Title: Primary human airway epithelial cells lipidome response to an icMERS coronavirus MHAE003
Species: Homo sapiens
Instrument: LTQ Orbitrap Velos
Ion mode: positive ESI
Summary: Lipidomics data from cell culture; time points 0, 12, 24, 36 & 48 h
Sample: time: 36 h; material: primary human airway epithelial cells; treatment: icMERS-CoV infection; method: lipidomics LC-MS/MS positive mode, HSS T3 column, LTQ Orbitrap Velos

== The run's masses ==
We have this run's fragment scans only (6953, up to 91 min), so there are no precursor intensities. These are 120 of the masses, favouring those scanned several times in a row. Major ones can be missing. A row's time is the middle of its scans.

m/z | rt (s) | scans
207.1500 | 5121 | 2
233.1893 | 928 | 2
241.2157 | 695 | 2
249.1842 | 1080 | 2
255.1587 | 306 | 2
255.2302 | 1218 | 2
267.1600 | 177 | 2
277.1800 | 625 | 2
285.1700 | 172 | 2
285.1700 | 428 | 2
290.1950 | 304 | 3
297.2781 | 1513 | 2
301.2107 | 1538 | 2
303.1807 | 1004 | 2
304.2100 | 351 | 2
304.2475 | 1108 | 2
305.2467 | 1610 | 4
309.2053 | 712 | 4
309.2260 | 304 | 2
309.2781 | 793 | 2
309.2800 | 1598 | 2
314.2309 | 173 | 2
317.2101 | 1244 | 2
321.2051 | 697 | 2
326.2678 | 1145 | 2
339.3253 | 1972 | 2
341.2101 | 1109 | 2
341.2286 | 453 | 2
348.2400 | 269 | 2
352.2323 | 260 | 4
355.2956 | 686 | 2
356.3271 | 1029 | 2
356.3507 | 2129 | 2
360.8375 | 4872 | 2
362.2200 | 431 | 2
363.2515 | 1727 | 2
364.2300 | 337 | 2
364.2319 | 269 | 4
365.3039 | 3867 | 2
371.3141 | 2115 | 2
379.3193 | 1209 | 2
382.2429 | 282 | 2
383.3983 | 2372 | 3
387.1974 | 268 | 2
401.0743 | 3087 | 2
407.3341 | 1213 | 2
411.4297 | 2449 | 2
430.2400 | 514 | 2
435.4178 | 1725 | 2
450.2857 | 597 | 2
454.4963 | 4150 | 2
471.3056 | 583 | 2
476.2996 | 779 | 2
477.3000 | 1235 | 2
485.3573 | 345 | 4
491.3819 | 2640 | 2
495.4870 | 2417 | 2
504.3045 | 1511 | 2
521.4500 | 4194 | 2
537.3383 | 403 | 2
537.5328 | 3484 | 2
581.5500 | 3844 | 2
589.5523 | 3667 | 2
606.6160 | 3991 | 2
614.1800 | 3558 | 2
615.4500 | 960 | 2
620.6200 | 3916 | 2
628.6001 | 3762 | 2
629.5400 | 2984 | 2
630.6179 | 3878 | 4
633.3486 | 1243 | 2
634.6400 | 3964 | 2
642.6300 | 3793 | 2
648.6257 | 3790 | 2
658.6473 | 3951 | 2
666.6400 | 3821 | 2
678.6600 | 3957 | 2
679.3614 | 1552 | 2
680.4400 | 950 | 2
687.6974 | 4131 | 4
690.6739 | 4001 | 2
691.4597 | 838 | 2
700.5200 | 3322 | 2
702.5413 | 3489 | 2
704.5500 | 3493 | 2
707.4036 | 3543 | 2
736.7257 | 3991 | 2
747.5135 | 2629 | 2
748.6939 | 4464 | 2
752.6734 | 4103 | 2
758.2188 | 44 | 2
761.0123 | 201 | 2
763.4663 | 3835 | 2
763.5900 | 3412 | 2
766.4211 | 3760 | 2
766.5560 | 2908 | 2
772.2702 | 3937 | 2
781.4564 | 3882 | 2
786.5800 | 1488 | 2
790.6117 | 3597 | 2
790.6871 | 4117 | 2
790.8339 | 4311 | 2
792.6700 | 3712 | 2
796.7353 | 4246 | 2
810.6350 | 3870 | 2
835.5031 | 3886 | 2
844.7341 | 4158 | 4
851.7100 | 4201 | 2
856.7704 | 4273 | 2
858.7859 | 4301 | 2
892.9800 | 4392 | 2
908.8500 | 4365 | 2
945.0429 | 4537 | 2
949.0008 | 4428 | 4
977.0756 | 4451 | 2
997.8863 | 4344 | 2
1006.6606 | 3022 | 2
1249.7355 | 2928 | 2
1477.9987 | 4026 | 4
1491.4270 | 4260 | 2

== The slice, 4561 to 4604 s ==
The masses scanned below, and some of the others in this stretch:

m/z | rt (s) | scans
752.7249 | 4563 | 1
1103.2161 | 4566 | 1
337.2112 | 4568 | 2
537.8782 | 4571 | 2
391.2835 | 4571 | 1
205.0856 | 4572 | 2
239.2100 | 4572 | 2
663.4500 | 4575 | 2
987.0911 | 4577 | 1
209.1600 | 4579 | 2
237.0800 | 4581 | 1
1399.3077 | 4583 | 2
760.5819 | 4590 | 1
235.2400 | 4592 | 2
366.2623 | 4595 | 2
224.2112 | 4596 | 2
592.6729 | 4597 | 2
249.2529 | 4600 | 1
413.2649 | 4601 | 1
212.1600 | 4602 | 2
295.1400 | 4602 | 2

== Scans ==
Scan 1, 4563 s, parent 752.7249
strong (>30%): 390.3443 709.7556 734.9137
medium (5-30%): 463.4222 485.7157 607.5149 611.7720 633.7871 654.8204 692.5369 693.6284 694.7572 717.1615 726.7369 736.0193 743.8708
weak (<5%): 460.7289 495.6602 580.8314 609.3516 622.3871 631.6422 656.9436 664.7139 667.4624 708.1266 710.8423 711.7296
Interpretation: Tentative composition C51H94NO2+. Much of the strong signal is not assigned to this ion.

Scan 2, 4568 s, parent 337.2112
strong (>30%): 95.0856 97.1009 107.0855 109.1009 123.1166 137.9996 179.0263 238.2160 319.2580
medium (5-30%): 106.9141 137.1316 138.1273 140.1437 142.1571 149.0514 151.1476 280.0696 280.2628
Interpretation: Ranked ion formulas (unconfirmed): C18H29N2O4+ 0.34. Low-mass fragments fit 151.1476 C11H19+, 140.1437 C9H18N+, 138.1273 C9H16N+, 137.1316 C10H17+, 123.1166 C9H15+, 109.1009 C8H13+, 107.0855 C8H11+, 97.1009 C7H13+, 95.0856 C7H11+.

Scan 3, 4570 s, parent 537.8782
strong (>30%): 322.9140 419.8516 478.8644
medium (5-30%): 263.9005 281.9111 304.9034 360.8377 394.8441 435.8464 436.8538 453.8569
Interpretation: Reads as inorganic or metal-containing ion.

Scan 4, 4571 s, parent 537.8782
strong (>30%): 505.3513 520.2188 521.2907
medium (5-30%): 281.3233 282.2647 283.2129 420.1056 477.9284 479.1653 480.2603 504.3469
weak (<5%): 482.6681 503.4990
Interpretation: Reads as inorganic or metal-containing ion. This scan alone may not settle the call.

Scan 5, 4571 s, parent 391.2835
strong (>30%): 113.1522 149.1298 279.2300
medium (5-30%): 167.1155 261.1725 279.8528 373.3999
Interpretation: Tentative composition C24H39O4+. This scan alone may not settle the call. Much of the strong signal is not assigned to this ion.

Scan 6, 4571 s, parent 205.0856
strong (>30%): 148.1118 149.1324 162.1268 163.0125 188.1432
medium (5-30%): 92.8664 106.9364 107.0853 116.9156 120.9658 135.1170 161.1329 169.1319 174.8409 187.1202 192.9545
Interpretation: Tentative composition C12H13O3+. This scan alone may not settle the call.

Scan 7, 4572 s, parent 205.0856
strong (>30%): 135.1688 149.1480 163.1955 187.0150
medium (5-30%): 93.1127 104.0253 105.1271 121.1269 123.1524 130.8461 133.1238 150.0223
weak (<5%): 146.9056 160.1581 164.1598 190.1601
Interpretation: Tentative composition C12H13O3+. This scan alone may not settle the call. Much of the strong signal is not assigned to this ion.

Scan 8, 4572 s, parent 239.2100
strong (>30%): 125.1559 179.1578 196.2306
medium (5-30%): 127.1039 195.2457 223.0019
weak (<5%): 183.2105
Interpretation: Composition C14H27N2O+; not identified further. This scan alone may not settle the call. Much of the strong signal is not assigned to this ion.

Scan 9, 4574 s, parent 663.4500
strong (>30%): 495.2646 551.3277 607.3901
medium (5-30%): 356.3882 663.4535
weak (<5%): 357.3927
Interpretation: Likely Tris(2,4-di-tert-butylphenyl)phosphate, CC(C)(C)c1ccc(OP(=O)(Oc2ccc(C(C)(C)C)cc2C(C)(C)C)Oc2ccc(C(C)(C)C)cc2C(C)(C)C)c(C(C)(C)C)c1 (C42H63O4P, [M+H]+). Class: Organic phosphoric acids and derivatives.
Peaks:
- 663.4535 precursor
- 607.3901 C38H56O4P+
- 551.3277 C34H48O4P+
- 495.2646 C30H40O4P+
Chance of each structure for C42H63O4P [M+H]+:
- 0.78 Tris(2,4-di-tert-butylphenyl)phosphate, CC(C)(C)c1ccc(OP(=O)(Oc2ccc(C(C)(C)C)cc2C(C)(C)C)Oc2ccc(C(C)(C)C)cc2C(C)(C)C)c(C(C)(C)C)c1
- 0.04 tris(3,5-ditert-butylphenyl) phosphate, CC(C)(C)c1cc(OP(=O)(Oc2cc(C(C)(C)C)cc(C(C)(C)C)c2)Oc2cc(C(C)(C)C)cc(C(C)(C)C)c2)cc(C(C)(C)C)c1
- 0.18 none of these

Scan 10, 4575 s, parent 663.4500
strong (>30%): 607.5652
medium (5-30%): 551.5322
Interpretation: Composition C42H64O4P+; not identified further. This scan alone may not settle the call. Much of the strong signal is not assigned to this ion.

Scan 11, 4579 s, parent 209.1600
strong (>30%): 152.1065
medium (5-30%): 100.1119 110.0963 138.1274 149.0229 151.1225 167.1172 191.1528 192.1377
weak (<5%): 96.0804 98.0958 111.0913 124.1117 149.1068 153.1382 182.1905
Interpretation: Unassigned.

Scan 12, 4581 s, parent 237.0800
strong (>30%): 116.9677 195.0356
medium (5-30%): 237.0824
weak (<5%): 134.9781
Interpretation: Reads as inorganic or metal-containing ion.

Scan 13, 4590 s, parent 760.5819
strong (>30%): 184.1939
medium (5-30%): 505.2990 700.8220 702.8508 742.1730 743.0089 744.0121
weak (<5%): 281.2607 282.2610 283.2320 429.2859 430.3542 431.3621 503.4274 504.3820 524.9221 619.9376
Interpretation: Tentative composition C42H83NO8P+. Much of the strong signal is not assigned to this ion.

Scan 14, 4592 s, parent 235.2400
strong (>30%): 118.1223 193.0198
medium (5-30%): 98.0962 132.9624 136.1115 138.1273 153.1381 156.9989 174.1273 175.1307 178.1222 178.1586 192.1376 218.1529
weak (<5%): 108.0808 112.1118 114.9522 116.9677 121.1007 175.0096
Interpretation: Possibly a dimer of the ion at 118.1223.

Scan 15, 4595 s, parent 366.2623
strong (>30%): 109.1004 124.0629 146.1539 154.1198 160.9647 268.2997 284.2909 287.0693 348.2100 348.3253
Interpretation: Tentative composition C21H36NO4+.

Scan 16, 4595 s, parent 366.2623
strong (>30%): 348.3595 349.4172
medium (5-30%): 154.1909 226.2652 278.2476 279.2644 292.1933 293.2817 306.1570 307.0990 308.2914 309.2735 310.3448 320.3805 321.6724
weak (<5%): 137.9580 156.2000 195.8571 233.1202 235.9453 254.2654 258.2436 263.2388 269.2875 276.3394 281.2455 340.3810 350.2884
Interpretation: Tentative composition C21H36NO4+. Much of the strong signal is not assigned to this ion.

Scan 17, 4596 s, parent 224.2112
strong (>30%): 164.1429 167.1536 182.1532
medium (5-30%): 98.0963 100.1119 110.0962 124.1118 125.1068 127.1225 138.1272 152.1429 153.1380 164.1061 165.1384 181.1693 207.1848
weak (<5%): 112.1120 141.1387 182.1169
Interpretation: Ion C13H26N3+, likely [M+H]+ of C13H25N3; structure open.
Peaks:
- 207.1848 C13H23N2+
- 181.1693 C11H21N2+
- 167.1536 C10H19N2+
- 165.1384 C10H17N2+
- 164.1429 C11H18N+
- 153.1380 C9H17N2+
- 152.1429 C10H18N+
- 141.1387 C8H17N2+
- 138.1272 C9H16N+
- 127.1225 C7H15N2+
- 125.1068 C7H13N2+
- 124.1118 C8H14N+
- 112.1120 C7H14N+
- 110.0962 C7H12N+
- 100.1119 C6H14N+
- 98.0963 C6H12N+
Chance of each structure for C13H25N3 [M+H]+:
- 0.11 CC(C)C1N2CC3(C)CN1CC(C)(C2)C3N
- 0.89 none of these

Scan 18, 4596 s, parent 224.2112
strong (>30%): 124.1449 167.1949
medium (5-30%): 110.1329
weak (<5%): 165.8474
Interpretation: Composition C13H26N3+; not identified further. This scan alone may not settle the call. Much of the strong signal is not assigned to this ion.

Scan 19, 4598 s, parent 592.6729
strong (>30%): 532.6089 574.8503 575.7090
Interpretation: Tentative composition C41H86N+. This scan alone may not settle the call.

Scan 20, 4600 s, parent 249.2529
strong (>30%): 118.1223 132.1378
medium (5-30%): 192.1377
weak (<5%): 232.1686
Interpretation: Low-mass fragments fit 132.1378 C7H18NO+, 118.1223 C6H16NO+.

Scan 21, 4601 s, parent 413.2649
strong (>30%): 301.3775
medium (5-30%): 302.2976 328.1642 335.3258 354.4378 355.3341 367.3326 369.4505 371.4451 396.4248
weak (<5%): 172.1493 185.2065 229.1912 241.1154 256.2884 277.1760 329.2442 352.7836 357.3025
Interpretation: Tentative composition C24H38NaO4+. Another ion of the same compound would help confirm this.

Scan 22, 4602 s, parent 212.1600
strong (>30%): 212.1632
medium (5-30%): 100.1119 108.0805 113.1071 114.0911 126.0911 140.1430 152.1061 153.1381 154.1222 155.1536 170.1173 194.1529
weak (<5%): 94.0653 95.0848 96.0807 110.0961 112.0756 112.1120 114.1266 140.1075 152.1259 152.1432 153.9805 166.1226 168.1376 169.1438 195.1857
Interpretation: Low-mass fragments fit 169.1438 C8H17N4+, 100.1119 C6H14N+.

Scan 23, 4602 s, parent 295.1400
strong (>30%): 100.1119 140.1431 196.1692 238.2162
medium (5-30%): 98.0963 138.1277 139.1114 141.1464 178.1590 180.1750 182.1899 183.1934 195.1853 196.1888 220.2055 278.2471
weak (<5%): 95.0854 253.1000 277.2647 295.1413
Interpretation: Low-mass fragments fit 140.1431 C9H18N+, 139.1114 C9H15O+, 138.1277 C9H16N+, 100.1119 C6H14N+, 98.0963 C6H12N+.

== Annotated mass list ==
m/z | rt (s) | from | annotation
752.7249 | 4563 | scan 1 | tentatively C51H94NO2+ (the spectrum may be mixed)
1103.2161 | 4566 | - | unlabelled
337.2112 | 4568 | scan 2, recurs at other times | unlabelled (perhaps background, or a peak's tail)
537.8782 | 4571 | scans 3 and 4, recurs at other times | probably an inorganic or metal-containing ion (perhaps background, or a peak's tail)
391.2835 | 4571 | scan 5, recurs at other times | tentatively C24H39O4+ (the spectrum may be mixed) (perhaps background, or a peak's tail)
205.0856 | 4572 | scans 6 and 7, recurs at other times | tentatively C12H13O3+ (perhaps background, or a peak's tail)
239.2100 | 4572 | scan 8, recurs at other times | probably C14H27N2O+ (the spectrum may be mixed) (perhaps background, or a peak's tail)
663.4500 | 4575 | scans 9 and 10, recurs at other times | likely Tris(2,4-di-tert-butylphenyl)phosphate, C42H63O4P [M+H]+, usually a lab contaminant (perhaps background, or a peak's tail)
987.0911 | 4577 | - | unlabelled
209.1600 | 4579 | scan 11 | unlabelled
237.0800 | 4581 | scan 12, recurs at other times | probably an inorganic or metal-containing ion (perhaps background, or a peak's tail)
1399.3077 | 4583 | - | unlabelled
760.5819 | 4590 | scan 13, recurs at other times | tentatively C42H83NO8P+ (the spectrum may be mixed) (perhaps background, or a peak's tail)
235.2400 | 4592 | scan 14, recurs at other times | unlabelled (perhaps background, or a peak's tail)
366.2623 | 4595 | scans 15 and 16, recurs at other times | tentatively C21H36NO4+ (perhaps background, or a peak's tail)
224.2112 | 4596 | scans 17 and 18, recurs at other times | probably C13H25N3 [M+H]+ (perhaps background, or a peak's tail)
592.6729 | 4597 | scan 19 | tentatively C41H86N+
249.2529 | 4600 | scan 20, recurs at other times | unlabelled (perhaps background, or a peak's tail)
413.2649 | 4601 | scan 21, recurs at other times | tentatively C24H38NaO4+ (perhaps background, or a peak's tail)
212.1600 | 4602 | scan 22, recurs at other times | unlabelled (perhaps background, or a peak's tail)
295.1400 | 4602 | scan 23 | unlabelled